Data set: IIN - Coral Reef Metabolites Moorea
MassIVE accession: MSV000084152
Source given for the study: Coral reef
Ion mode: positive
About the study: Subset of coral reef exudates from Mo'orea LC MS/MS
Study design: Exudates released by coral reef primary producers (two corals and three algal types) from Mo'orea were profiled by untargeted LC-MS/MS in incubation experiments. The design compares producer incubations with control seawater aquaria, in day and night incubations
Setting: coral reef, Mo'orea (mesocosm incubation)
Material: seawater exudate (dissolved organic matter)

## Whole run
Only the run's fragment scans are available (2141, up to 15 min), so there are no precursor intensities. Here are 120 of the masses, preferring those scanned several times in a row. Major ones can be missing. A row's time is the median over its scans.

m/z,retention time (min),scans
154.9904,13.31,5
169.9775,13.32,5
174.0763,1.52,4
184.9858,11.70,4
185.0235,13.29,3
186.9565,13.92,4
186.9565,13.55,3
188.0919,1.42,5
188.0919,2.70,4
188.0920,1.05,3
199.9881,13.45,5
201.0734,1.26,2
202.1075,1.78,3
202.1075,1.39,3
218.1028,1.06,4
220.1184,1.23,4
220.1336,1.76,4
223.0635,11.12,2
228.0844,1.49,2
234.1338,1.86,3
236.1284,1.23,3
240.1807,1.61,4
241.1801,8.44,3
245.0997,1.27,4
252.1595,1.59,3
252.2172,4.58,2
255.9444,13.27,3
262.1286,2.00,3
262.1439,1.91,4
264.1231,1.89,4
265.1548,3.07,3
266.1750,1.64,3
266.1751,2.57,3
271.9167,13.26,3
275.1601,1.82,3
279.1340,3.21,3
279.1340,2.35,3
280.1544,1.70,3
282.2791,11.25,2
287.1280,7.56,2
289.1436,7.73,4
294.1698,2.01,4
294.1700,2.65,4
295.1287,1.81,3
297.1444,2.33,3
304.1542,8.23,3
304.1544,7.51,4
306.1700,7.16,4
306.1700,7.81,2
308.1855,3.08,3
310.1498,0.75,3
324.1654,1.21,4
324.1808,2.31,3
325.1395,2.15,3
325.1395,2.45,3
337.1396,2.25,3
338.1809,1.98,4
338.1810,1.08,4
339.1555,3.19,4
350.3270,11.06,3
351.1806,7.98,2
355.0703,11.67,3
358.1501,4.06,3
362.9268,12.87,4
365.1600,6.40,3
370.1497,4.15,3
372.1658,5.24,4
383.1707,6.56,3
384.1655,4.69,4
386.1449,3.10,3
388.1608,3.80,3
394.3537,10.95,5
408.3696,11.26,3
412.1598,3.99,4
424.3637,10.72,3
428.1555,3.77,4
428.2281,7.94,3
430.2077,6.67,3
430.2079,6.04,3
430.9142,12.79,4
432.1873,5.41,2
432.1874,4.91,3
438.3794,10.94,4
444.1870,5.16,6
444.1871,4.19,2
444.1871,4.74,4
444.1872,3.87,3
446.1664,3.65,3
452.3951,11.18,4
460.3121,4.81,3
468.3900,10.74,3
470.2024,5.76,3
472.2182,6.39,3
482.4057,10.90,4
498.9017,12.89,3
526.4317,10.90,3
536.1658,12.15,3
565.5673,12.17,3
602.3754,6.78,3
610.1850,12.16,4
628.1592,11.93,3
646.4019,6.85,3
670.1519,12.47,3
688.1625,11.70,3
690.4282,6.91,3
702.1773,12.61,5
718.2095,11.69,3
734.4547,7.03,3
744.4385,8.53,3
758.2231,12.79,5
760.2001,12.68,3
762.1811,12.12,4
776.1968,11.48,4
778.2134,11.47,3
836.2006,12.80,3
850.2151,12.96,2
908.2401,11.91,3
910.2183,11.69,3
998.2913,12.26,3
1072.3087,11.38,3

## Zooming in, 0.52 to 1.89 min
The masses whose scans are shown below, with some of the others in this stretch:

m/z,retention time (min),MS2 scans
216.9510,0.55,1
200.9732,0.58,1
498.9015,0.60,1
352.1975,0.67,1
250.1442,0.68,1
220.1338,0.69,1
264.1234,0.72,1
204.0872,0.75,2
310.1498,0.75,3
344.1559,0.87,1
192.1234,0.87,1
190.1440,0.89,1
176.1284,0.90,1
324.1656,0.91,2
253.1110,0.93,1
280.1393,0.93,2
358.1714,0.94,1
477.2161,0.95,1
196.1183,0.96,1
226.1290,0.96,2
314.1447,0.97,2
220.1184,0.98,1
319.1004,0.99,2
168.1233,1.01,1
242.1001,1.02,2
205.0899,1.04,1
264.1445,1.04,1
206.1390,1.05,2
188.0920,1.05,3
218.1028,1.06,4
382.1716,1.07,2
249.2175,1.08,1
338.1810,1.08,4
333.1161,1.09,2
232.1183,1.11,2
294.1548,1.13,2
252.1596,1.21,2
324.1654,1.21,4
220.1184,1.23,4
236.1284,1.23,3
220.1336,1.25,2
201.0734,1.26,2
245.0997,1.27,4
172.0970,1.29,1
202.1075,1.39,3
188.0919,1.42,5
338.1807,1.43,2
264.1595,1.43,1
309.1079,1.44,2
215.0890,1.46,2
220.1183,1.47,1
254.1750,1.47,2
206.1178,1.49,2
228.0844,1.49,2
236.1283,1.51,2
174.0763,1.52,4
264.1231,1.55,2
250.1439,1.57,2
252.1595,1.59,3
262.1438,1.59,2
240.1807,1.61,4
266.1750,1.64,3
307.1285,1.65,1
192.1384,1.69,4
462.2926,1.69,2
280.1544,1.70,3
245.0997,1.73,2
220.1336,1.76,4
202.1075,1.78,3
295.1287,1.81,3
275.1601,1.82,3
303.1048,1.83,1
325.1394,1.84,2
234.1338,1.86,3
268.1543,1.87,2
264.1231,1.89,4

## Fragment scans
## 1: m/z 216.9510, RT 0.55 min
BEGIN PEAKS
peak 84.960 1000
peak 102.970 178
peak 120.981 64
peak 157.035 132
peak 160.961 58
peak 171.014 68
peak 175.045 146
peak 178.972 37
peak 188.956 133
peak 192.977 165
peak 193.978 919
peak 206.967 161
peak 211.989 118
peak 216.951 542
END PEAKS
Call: Likely inorganic or metal-containing ion. Estimated probability 0.80.

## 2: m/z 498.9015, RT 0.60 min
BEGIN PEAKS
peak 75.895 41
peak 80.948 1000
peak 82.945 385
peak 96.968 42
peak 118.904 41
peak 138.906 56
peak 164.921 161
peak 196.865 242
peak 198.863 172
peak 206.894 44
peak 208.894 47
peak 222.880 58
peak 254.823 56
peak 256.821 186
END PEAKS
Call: Likely salt cluster ion. Estimated probability 0.80.

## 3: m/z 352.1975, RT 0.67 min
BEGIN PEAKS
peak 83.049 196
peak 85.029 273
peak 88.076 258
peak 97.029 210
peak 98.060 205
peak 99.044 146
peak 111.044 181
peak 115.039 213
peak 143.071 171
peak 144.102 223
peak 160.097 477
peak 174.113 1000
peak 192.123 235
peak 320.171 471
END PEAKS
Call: C15H30NO8+; most likely C15H29NO8 as [M+H]+. No structure assigned. Estimated probability 0.93. Class: Organooxygen compounds.
Peak assignments: 320.171 = C14H26NO7+ (CH4O lost); 192.123 = C8H18NO4+ (C7H12O4 lost); 174.113 = C8H16NO3+ (C7H14O5 lost); 160.097 = C7H14NO3+ (C8H16O5 lost); 144.102 = C7H14NO2+; 143.071 = C7H11O3+; 115.039 = C5H7O3+; 111.044 = C6H7O2+; 99.044 = C5H7O2+; 98.060 = C5H8NO+; 97.029 = C5H5O2+; 88.076 = C4H10NO+; 85.029 = C4H5O2+; 83.049 = C5H7O+

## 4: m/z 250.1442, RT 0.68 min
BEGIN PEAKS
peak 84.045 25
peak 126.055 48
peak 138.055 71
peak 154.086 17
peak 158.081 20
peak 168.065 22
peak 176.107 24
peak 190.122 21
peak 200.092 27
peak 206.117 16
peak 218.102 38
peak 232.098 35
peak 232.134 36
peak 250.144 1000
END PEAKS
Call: Composition C14H20NO3+; not identified further. Estimated probability 0.99.
Peak assignments: 250.144 = C14H20NO3+ precursor; 232.134 = C14H18NO2+ (H2O lost); 206.117 = C12H16NO2+ (C2H4O lost); 190.122 = C12H16NO+ (C2H4O2 lost); 176.107 = C11H14NO+ (C3H6O2 lost); 168.065 = C8H10NO3+ (C6H10 lost); 158.081 = C7H12NO3+ (C7H8 lost); 154.086 = C8H12NO2+ (C6H8O lost); 138.055 = C7H8NO2+ (C7H12O lost); 126.055 = C6H8NO2+ (C8H12O lost); 84.045 = C4H6NO+ (C10H14O2 lost)

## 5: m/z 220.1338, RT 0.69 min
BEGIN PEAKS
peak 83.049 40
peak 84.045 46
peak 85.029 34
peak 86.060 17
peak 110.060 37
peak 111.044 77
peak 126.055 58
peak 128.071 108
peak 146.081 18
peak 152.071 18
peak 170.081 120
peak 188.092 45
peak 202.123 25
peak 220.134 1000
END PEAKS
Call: C13H18NO2+; most likely C13H17NO2 as [M+H]+. No structure assigned. Estimated probability 0.79.
Peak assignments: 220.134 = C13H18NO2+ precursor; 202.123 = C13H16NO+ (H2O lost); 152.071 = C8H10NO2+ (C5H8 lost); 128.071 = C6H10NO2+ (C7H8 lost); 126.055 = C6H8NO2+ (C7H10 lost); 111.044 = C6H7O2+ (C7H11N lost); 110.060 = C6H8NO+ (C7H10O lost); 86.060 = C4H8NO+ (C9H10O lost); 85.029 = C4H5O2+ (C9H13N lost); 84.045 = C4H6NO+ (C9H12O lost); 83.049 = C5H7O+ (C8H11NO lost)

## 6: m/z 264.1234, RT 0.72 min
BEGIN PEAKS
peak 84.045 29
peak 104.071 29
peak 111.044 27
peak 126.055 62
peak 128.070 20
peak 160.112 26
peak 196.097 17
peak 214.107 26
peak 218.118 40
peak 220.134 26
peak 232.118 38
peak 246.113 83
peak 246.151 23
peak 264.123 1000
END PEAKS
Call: Tentative composition C14H18NO4+. Estimated probability 0.88.
Peak assignments: 264.123 = C14H18NO4+ precursor; 246.113 = C14H16NO3+ (H2O lost); 220.134 = C13H18NO2+ (CO2 lost); 218.118 = C13H16NO2+ (CH2O2 lost); 214.107 = C10H16NO4+ (C4H2 lost); 196.097 = C10H14NO3+ (C4H4O lost); 160.112 = C11H14N+ (C3H4O4 lost); 128.070 = C6H10NO2+ (C8H8O2 lost); 126.055 = C6H8NO2+ (C8H10O2 lost); 111.044 = C6H7O2+ (C8H11NO2 lost); 104.071 = C4H10NO2+ (C10H8O2 lost); 84.045 = C4H6NO+ (C10H12O3 lost)

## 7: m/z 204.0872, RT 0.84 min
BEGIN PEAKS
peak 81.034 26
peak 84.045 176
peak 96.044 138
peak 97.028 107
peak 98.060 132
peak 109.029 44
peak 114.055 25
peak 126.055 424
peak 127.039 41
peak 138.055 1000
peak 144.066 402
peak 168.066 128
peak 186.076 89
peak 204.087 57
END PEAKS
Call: Composition C8H14NO5+; not identified further. Estimated probability 1.00. Class: Organooxygen compounds. May be an in-source fragment.
Peak assignments: 204.087 = C8H14NO5+ precursor; 186.076 = C8H12NO4+ (H2O lost); 168.066 = C8H10NO3+ (2 H2O lost); 144.066 = C6H10NO3+ (C2H4O2 lost); 138.055 = C7H8NO2+; 127.039 = C6H7O3+ (C2H7NO2 lost); 126.055 = C6H8NO2+ (C2H6O3 lost); 109.029 = C6H5O2+; 98.060 = C5H8NO+ (C3H6O4 lost); 97.028 = C5H5O2+ (C3H9NO3 lost); 96.044 = C5H6NO+ (C3H8O4 lost); 84.045 = C4H6NO+ (C4H8O4 lost)

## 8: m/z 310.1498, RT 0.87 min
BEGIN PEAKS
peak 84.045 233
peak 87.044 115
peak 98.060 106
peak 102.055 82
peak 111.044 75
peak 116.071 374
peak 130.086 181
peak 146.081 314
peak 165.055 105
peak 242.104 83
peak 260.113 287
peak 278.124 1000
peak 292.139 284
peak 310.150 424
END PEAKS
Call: Composition C12H24NO8+; not identified further. Estimated probability 1.00.
Peak assignments: 310.150 = C12H24NO8+ precursor; 292.139 = C12H22NO7+ (H2O lost); 278.124 = C11H20NO7+ (CH4O lost); 260.113 = C11H18NO6+; 242.104 = C11H16NO5+; 165.055 = C9H9O3+; 146.081 = C6H12NO3+ (C6H12O5 lost); 130.086 = C6H12NO2+ (C6H12O6 lost); 116.071 = C5H10NO2+ (C7H14O6 lost); 111.044 = C6H7O2+; 102.055 = C4H8NO2+; 98.060 = C5H8NO+; 87.044 = C4H7O2+; 84.045 = C4H6NO+

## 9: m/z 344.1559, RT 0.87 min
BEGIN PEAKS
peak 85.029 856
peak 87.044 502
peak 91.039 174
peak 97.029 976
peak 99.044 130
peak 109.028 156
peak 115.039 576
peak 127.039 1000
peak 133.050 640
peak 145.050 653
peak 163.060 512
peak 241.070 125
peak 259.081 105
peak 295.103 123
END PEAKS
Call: C12H26NO10+; most likely C12H22O10 as [M+NH4]+. No structure assigned. Estimated probability 1.00.
Peak assignments: 295.103 = C11H19O9+; 259.081 = C11H15O7+; 241.070 = C11H13O6+; 163.060 = C6H11O5+ (C6H15NO5 lost); 145.050 = C6H9O4+; 133.050 = C5H9O4+; 127.039 = C6H7O3+; 115.039 = C5H7O3+; 109.028 = C6H5O2+; 99.044 = C5H7O2+; 97.029 = C5H5O2+; 91.039 = C3H7O3+; 87.044 = C4H7O2+; 85.029 = C4H5O2+

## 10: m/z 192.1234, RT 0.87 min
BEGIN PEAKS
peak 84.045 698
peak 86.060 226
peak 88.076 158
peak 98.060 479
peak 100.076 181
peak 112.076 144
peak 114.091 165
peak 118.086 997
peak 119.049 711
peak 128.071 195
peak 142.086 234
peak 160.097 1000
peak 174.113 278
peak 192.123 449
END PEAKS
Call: Composition C8H18NO4+; not identified further. Estimated probability 1.00. Class: Organooxygen compounds.
Peak assignments: 192.123 = C8H18NO4+ precursor; 174.113 = C8H16NO3+ (H2O lost); 160.097 = C7H14NO3+ (CH4O lost); 142.086 = C7H12NO2+; 128.071 = C6H10NO2+; 118.086 = C5H12NO2+ (C3H6O2 lost); 114.091 = C6H12NO+ (C2H6O3 lost); 112.076 = C6H10NO+; 100.076 = C5H10NO+ (C3H8O3 lost); 98.060 = C5H8NO+; 88.076 = C4H10NO+ (C4H8O3 lost); 86.060 = C4H8NO+ (C4H10O3 lost); 84.045 = C4H6NO+

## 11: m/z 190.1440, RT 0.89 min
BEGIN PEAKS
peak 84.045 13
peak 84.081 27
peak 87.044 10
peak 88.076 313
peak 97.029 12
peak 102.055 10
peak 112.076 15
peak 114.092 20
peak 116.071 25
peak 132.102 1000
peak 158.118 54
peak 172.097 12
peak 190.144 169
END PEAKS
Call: Composition C9H20NO3+; not identified further. Estimated probability 1.00.
Peak assignments: 190.144 = C9H20NO3+ precursor; 158.118 = C8H16NO2+ (CH4O lost); 132.102 = C6H14NO2+ (C3H6O lost); 88.076 = C4H10NO+ (C5H10O2 lost)

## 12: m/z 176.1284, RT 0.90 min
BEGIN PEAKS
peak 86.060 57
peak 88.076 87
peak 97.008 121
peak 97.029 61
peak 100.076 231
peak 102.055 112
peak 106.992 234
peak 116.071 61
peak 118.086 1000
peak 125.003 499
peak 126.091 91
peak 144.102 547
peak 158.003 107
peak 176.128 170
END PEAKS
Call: C8H18NO3+; most likely C8H17NO3 as [M+H]+. No structure assigned. Estimated probability 0.76.
Peak assignments: 176.128 = C8H18NO3+ precursor; 144.102 = C7H14NO2+ (CH4O lost); 126.091 = C7H12NO+; 118.086 = C5H12NO2+ (C3H6O lost); 116.071 = C5H10NO2+ (C3H8O lost); 102.055 = C4H8NO2+ (C4H10O lost); 100.076 = C5H10NO+ (C3H8O2 lost); 88.076 = C4H10NO+ (C4H8O2 lost); 86.060 = C4H8NO+ (C4H10O2 lost)

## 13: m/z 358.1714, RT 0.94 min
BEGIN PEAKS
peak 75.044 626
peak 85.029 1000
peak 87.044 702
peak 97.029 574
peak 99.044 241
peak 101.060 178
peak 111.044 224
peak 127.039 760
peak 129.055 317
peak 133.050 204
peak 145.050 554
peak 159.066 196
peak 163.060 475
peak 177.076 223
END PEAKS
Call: C13H28NO10+; most likely C13H24O10 as [M+NH4]+. No structure assigned. Estimated probability 1.00. Class: Organooxygen compounds.
Peak assignments: 177.076 = C7H13O5+ (C6H15NO5 lost); 163.060 = C6H11O5+ (C7H17NO5 lost); 159.066 = C7H11O4+; 145.050 = C6H9O4+; 133.050 = C5H9O4+; 129.055 = C6H9O3+; 127.039 = C6H7O3+; 111.044 = C6H7O2+; 101.060 = C5H9O2+; 99.044 = C5H7O2+; 97.029 = C5H5O2+; 87.044 = C4H7O2+; 85.029 = C4H5O2+; 75.044 = C3H7O2+

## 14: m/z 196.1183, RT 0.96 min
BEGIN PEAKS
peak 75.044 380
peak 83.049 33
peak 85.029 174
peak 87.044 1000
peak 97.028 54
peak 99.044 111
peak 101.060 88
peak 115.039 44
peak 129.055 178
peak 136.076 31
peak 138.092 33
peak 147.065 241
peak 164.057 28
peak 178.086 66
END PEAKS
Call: C7H18NO5+; most likely C7H14O5 as [M+NH4]+. No structure assigned. Estimated probability 0.97.
Possible structures for C7H14O5 [M+NH4]+ (probability): 4% 2-(dimethoxymethyl)oxolane-3,4-diol, COC(OC)C1OCC(O)C1O; 3% 5-(hydroxymethyl)-2,4-dimethoxyoxolan-3-ol, COC1OC(CO)C(OC)C1O; 3% 2-(hydroxymethyl)-4,5-dimethoxyoxolan-3-ol, COC1OC(CO)C(O)C1OC; 90% other
Peak assignments: 147.065 = C6H11O4+; 129.055 = C6H9O3+; 115.039 = C5H7O3+; 101.060 = C5H9O2+; 99.044 = C5H7O2+; 97.028 = C5H5O2+; 87.044 = C4H7O2+; 85.029 = C4H5O2+; 75.044 = C3H7O2+ (C4H11NO3 lost)

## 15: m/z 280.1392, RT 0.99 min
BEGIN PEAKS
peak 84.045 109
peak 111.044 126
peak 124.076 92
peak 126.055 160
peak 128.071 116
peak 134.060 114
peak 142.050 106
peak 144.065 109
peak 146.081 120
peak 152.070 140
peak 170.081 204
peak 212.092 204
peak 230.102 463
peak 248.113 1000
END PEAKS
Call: Composition C11H22NO7+; not identified further. Estimated probability 1.00.
Peak assignments: 248.113 = C10H18NO6+ (CH4O lost); 230.102 = C10H16NO5+; 212.092 = C10H14NO4+; 170.081 = C8H12NO3+; 152.070 = C8H10NO2+; 146.081 = C6H12NO3+ (C5H10O4 lost); 144.065 = C6H10NO3+ (C5H12O4 lost); 142.050 = C6H8NO3+; 134.060 = C8H8NO+; 128.071 = C6H10NO2+ (C5H12O5 lost); 126.055 = C6H8NO2+; 124.076 = C7H10NO+; 111.044 = C6H7O2+; 84.045 = C4H6NO+ (C7H16O6 lost)

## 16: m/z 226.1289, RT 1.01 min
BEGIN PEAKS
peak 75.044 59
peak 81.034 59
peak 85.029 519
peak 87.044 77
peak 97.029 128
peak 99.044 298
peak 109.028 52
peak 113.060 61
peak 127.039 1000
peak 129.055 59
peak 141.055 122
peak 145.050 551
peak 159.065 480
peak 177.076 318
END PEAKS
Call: C8H20NO6+; most likely C8H16O6 as [M+NH4]+. No structure assigned. Estimated probability 1.00.
Peak assignments: 177.076 = C7H13O5+; 159.065 = C7H11O4+; 145.050 = C6H9O4+; 141.055 = C7H9O3+; 129.055 = C6H9O3+; 127.039 = C6H7O3+; 113.060 = C6H9O2+; 109.028 = C6H5O2+; 99.044 = C5H7O2+; 97.029 = C5H5O2+; 87.044 = C4H7O2+; 85.029 = C4H5O2+; 81.034 = C5H5O+; 75.044 = C3H7O2+ (C5H13NO4 lost)

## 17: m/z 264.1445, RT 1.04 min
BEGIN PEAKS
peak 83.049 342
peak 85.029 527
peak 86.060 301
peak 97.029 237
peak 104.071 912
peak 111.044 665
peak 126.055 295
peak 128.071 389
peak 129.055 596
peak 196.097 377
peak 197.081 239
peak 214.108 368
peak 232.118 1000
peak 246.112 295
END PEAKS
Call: Composition C11H22NO6+; not identified further. Estimated probability 0.91.
Peak assignments: 232.118 = C10H18NO5+ (CH4O lost); 214.108 = C10H16NO4+; 197.081 = C10H13O4+; 196.097 = C10H14NO3+; 129.055 = C6H9O3+ (C5H13NO3 lost); 128.071 = C6H10NO2+ (C5H12O4 lost); 126.055 = C6H8NO2+; 111.044 = C6H7O2+; 104.071 = C4H10NO2+ (C7H12O4 lost); 97.029 = C5H5O2+; 86.060 = C4H8NO+ (C7H14O5 lost); 85.029 = C4H5O2+ (C7H17NO4 lost); 83.049 = C5H7O+ (C6H15NO5 lost)

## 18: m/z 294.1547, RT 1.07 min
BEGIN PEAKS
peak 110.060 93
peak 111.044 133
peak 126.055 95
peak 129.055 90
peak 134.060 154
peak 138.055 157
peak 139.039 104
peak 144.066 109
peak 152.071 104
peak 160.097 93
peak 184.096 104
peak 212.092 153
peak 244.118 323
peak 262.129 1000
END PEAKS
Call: C12H24NO7+; most likely C12H23NO7 as [M+H]+. No structure assigned. Estimated probability 0.97.
Peak assignments: 262.129 = C11H20NO6+ (CH4O lost); 244.118 = C11H18NO5+; 212.092 = C10H14NO4+; 184.096 = C9H14NO3+; 160.097 = C7H14NO3+ (C5H10O4 lost); 152.071 = C8H10NO2+; 144.066 = C6H10NO3+ (C6H14O4 lost); 139.039 = C7H7O3+; 138.055 = C7H8NO2+; 134.060 = C8H8NO+; 129.055 = C6H9O3+ (C6H15NO4 lost); 126.055 = C6H8NO2+; 111.044 = C6H7O2+; 110.060 = C6H8NO+

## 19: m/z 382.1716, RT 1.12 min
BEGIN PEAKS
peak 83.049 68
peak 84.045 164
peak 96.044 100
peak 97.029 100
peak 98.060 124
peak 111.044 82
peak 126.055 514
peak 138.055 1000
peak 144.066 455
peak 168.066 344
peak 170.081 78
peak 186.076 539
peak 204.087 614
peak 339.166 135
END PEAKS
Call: C15H28NO10+; most likely C15H27NO10 as [M+H]+. No structure assigned. Estimated probability 0.98.
Peak assignments: 339.166 = C14H27O9+ (HNCO lost); 204.087 = C8H14NO5+ (C7H14O5 lost); 186.076 = C8H12NO4+ (C7H16O6 lost); 170.081 = C8H12NO3+; 168.066 = C8H10NO3+; 144.066 = C6H10NO3+; 138.055 = C7H8NO2+; 126.055 = C6H8NO2+; 111.044 = C6H7O2+; 98.060 = C5H8NO+; 97.029 = C5H5O2+; 96.044 = C5H6NO+; 84.045 = C4H6NO+; 83.049 = C5H7O+

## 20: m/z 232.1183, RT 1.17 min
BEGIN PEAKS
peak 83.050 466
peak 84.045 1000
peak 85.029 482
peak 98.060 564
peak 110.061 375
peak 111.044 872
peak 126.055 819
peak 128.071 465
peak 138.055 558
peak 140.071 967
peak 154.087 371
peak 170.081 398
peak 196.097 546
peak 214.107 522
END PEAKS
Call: Composition C10H18NO5+; not identified further. Estimated probability 1.00.
Peak assignments: 214.107 = C10H16NO4+ (H2O lost); 196.097 = C10H14NO3+ (2 H2O lost); 170.081 = C8H12NO3+ (C2H6O2 lost); 154.087 = C8H12NO2+ (C2H6O3 lost); 140.071 = C7H10NO2+ (C3H8O3 lost); 138.055 = C7H8NO2+; 128.071 = C6H10NO2+ (C4H8O3 lost); 126.055 = C6H8NO2+ (C4H10O3 lost); 111.044 = C6H7O2+ (C4H11NO3 lost); 110.061 = C6H8NO+ (C4H10O4 lost); 98.060 = C5H8NO+ (C5H10O4 lost); 85.029 = C4H5O2+ (C6H13NO3 lost); 84.045 = C4H6NO+ (C6H12O4 lost); 83.050 = C5H7O+ (C5H11NO4 lost)

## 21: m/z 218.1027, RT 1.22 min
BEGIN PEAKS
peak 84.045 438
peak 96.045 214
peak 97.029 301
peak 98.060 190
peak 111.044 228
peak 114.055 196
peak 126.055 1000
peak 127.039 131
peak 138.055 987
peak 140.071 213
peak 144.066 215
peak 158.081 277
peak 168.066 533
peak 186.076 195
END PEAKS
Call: Composition C9H16NO5+; not identified further. Estimated probability 1.00.
Peak assignments: 186.076 = C8H12NO4+ (CH4O lost); 168.066 = C8H10NO3+; 158.081 = C7H12NO3+ (C2H4O2 lost); 144.066 = C6H10NO3+ (C3H6O2 lost); 140.071 = C7H10NO2+ (C2H6O3 lost); 138.055 = C7H8NO2+; 127.039 = C6H7O3+ (C3H9NO2 lost); 126.055 = C6H8NO2+ (C3H8O3 lost); 114.055 = C5H8NO2+ (C4H8O3 lost); 111.044 = C6H7O2+ (C3H9NO3 lost); 98.060 = C5H8NO+ (C4H8O4 lost); 97.029 = C5H5O2+ (C4H11NO3 lost); 96.045 = C5H6NO+ (C4H10O4 lost); 84.045 = C4H6NO+ (C5H10O4 lost)

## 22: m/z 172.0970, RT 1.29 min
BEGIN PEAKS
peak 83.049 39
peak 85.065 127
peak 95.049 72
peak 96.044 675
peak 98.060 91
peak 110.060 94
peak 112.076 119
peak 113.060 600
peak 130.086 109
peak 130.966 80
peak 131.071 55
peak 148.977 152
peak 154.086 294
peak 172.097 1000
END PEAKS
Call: Composition C8H14NO3+; not identified further. Estimated probability 0.99.
Peak assignments: 172.097 = C8H14NO3+ precursor; 154.086 = C8H12NO2+ (H2O lost); 131.071 = C6H11O3+ (C2H3N lost); 130.086 = C6H12NO2+ (C2H2O lost); 113.060 = C6H9O2+ (C2H5NO lost); 112.076 = C6H10NO+ (C2H4O2 lost); 110.060 = C6H8NO+ (C2H6O2 lost); 98.060 = C5H8NO+ (C3H6O2 lost); 96.044 = C5H6NO+ (C3H8O2 lost); 95.049 = C6H7O+ (C2H7NO2 lost); 85.065 = C5H9O+ (C3H5NO2 lost); 83.049 = C5H7O+ (C3H7NO2 lost)

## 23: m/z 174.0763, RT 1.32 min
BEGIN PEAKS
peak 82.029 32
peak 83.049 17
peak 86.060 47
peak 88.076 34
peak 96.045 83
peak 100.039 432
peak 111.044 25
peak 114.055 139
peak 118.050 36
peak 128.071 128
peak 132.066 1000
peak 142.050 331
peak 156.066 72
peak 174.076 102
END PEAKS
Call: C7H12NO4+; most likely C7H11NO4 as [M+H]+. No structure assigned. Estimated probability 0.91.
Peak assignments: 174.076 = C7H12NO4+ precursor; 156.066 = C7H10NO3+ (H2O lost); 142.050 = C6H8NO3+ (CH4O lost); 132.066 = C5H10NO3+ (C2H2O lost); 128.071 = C6H10NO2+ (CH2O2 lost); 114.055 = C5H8NO2+ (C2H4O2 lost); 100.039 = C4H6NO2+ (C3H6O2 lost); 96.045 = C5H6NO+ (C2H6O3 lost); 86.060 = C4H8NO+ (C3H4O3 lost)

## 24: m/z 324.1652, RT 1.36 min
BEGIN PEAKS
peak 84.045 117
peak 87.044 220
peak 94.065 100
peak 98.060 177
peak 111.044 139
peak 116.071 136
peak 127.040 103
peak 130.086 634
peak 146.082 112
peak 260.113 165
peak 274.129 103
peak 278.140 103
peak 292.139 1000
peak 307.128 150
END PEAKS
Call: C13H26NO8+; most likely C13H25NO8 as [M+H]+. No structure assigned. Estimated probability 0.96. Class: Organooxygen compounds.
Peak assignments: 292.139 = C12H22NO7+ (CH4O lost); 274.129 = C12H20NO6+; 260.113 = C11H18NO6+; 146.082 = C6H12NO3+ (C7H14O5 lost); 130.086 = C6H12NO2+ (C7H14O6 lost); 127.040 = C6H7O3+; 116.071 = C5H10NO2+; 111.044 = C6H7O2+; 98.060 = C5H8NO+; 94.065 = C6H8N+; 87.044 = C4H7O2+; 84.045 = C4H6NO+

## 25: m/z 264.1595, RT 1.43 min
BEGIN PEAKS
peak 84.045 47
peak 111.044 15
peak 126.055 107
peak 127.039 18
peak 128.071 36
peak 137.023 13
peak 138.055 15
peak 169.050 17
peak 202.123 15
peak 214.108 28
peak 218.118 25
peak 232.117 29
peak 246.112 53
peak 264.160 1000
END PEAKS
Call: Composition C15H22NO3+; not identified further. Estimated probability 0.97.
Peak assignments: 264.160 = C15H22NO3+ precursor; 218.118 = C13H16NO2+ (C2H6O lost); 202.123 = C13H16NO+ (C2H6O2 lost); 138.055 = C7H8NO2+ (C8H14O lost); 137.023 = C7H5O3+ (C8H17N lost); 128.071 = C6H10NO2+ (C9H12O lost); 127.039 = C6H7O3+ (C9H15N lost); 126.055 = C6H8NO2+ (C9H14O lost); 111.044 = C6H7O2+ (C9H15NO lost); 84.045 = C4H6NO+ (C11H16O2 lost)

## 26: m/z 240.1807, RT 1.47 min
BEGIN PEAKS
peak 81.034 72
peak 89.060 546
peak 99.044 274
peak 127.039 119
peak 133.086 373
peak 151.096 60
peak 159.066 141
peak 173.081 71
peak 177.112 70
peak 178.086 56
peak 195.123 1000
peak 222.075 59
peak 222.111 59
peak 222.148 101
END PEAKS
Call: C10H26NO5+; most likely C10H22O5 as [M+NH4]+. No structure assigned. Estimated probability 0.92.
Peak assignments: 195.123 = C8H19O5+ (C2H7N lost); 177.112 = C8H17O4+; 151.096 = C6H15O4+ (C4H11NO lost); 99.044 = C5H7O2+; 89.060 = C4H9O2+; 81.034 = C5H5O+

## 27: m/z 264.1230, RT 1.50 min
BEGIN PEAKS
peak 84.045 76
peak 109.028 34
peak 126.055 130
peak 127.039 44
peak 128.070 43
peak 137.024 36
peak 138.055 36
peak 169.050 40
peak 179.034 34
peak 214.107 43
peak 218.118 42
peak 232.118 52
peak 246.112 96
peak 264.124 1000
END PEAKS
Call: Composition C14H18NO4+; not identified further. Estimated probability 0.99.
Peak assignments: 264.124 = C14H18NO4+ precursor; 246.112 = C14H16NO3+ (H2O lost); 218.118 = C13H16NO2+ (CH2O2 lost); 214.107 = C10H16NO4+ (C4H2 lost); 179.034 = C9H7O4+ (C5H11N lost); 169.050 = C8H9O4+ (C6H9N lost); 138.055 = C7H8NO2+ (C7H10O2 lost); 137.024 = C7H5O3+ (C7H13NO lost); 128.070 = C6H10NO2+ (C8H8O2 lost); 127.039 = C6H7O3+ (C8H11NO lost); 126.055 = C6H8NO2+ (C8H10O2 lost); 109.028 = C6H5O2+ (C8H13NO2 lost); 84.045 = C4H6NO+ (C10H12O3 lost)

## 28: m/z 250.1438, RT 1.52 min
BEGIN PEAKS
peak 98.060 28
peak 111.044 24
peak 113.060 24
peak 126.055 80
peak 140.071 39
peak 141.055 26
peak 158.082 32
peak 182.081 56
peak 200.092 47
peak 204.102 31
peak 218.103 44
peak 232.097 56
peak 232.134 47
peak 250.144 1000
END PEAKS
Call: Composition C14H20NO3+; not identified further. Estimated probability 1.00.
Peak assignments: 250.144 = C14H20NO3+ precursor; 232.134 = C14H18NO2+ (H2O lost); 204.102 = C12H14NO2+ (C2H6O lost); 182.081 = C9H12NO3+ (C5H8 lost); 158.082 = C7H12NO3+ (C7H8 lost); 141.055 = C7H9O3+ (C7H11N lost); 140.071 = C7H10NO2+ (C7H10O lost); 126.055 = C6H8NO2+ (C8H12O lost); 113.060 = C6H9O2+ (C8H11NO lost); 111.044 = C6H7O2+ (C8H13NO lost); 98.060 = C5H8NO+ (C9H12O2 lost)

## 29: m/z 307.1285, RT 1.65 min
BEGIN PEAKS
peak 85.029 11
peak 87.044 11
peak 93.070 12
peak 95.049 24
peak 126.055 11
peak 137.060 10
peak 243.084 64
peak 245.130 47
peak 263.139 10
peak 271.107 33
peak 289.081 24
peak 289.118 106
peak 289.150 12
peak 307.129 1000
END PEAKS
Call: Composition C15H19N2O5+; not identified further. Estimated probability 0.98.
Peak assignments: 307.129 = C15H19N2O5+ precursor; 289.118 = C15H17N2O4+ (H2O lost); 271.107 = C15H15N2O3+ (2 H2O lost); 263.139 = C14H19N2O3+ (CO2 lost); 245.130 = C14H17N2O2+ (CH2O3 lost); 137.060 = C8H9O2+ (C7H10N2O3 lost); 126.055 = C6H8NO2+ (C9H11NO3 lost); 95.049 = C6H7O+; 93.070 = C7H9+; 87.044 = C4H7O2+; 85.029 = C4H5O2+

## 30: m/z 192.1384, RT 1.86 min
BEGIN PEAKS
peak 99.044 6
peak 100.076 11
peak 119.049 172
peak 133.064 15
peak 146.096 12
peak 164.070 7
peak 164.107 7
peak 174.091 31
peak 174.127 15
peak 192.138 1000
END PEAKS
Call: Composition C12H18NO+; not identified further. Estimated probability 1.00.
Peak assignments: 192.138 = C12H18NO+ precursor; 174.127 = C12H16N+ (H2O lost); 164.107 = C10H14NO+ (C2H4 lost); 146.096 = C10H12N+ (C2H6O lost); 133.064 = C9H9O+ (C3H9N lost); 119.049 = C8H7O+ (C4H11N lost); 100.076 = C5H10NO+ (C7H8 lost)

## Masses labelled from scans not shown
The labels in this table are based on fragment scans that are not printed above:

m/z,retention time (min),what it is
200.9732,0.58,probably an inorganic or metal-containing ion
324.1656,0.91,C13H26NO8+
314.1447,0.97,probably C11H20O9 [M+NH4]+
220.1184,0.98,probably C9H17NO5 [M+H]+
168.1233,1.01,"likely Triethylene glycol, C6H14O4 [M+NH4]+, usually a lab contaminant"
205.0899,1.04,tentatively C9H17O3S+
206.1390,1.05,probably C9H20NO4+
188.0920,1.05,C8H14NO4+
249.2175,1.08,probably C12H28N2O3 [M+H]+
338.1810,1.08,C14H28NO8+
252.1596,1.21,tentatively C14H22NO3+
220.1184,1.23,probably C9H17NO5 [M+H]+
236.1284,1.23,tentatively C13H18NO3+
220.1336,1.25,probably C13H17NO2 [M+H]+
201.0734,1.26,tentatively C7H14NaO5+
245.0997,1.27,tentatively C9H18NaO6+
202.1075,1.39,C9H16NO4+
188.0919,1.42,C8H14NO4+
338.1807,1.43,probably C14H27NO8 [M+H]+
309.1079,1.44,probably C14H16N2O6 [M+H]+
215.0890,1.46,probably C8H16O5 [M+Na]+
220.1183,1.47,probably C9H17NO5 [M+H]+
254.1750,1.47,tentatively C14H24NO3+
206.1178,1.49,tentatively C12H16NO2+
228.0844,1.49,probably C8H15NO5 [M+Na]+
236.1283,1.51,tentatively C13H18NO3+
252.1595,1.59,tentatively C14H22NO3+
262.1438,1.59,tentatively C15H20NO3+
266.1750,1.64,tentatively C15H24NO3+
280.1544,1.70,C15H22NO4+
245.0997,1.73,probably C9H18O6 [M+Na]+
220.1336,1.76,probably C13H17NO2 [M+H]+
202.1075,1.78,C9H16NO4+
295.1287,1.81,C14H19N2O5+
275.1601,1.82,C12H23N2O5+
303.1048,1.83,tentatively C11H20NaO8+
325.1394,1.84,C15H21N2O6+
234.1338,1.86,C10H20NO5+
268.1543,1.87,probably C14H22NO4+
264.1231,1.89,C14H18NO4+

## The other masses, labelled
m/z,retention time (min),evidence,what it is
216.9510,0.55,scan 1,probably an inorganic or metal-containing ion
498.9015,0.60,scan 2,probably a salt cluster ion
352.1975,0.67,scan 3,probably C15H29NO8 [M+H]+
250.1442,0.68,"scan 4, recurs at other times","C14H20NO3+ (perhaps background, or a peak's tail)"
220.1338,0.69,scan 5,probably C13H17NO2 [M+H]+
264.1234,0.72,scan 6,tentatively C14H18NO4+
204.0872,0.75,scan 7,C8H14NO5+
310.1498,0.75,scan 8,C12H24NO8+
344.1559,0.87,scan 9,probably C12H22O10 [M+NH4]+
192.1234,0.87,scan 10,C8H18NO4+
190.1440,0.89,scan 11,C9H20NO3+
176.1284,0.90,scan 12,probably C8H17NO3 [M+H]+
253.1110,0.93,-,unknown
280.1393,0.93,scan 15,C11H22NO7+
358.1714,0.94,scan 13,probably C13H24O10 [M+NH4]+
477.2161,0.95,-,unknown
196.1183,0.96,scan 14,probably C7H14O5 [M+NH4]+
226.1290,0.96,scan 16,probably C8H16O6 [M+NH4]+
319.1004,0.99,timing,probably [M+Na]+ of the molecule that gives 314.1447 (C11H20O9)
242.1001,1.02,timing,probably [M+Na]+ of the molecule that gives 220.1184 (C9H17NO5)
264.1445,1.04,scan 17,C11H22NO6+
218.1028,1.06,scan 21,C9H16NO5+
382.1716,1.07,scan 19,probably C15H27NO10 [M+H]+
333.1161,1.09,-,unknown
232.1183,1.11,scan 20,C10H18NO5+
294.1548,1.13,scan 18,probably C12H23NO7 [M+H]+
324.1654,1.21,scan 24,probably C13H25NO8 [M+H]+
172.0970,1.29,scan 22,C8H14NO3+
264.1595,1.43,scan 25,C15H22NO3+
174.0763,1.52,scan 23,probably C7H11NO4 [M+H]+
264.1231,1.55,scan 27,C14H18NO4+
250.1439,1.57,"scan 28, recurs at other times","C14H20NO3+ (perhaps background, or a peak's tail)"
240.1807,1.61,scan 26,probably C10H22O5 [M+NH4]+
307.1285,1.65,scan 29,C15H19N2O5+
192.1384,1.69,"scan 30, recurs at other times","C12H18NO+ (perhaps background, or a peak's tail)"
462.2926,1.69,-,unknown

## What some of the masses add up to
- At 0.97 min, 2 masses probably come from one molecule, C11H20O9: 314.1447 [M+NH4]+ and 319.1004 [M+Na]+.
- At 0.98 min, 2 masses probably come from one molecule, C9H17NO5: 220.1184 [M+H]+ and 242.1001 [M+Na]+.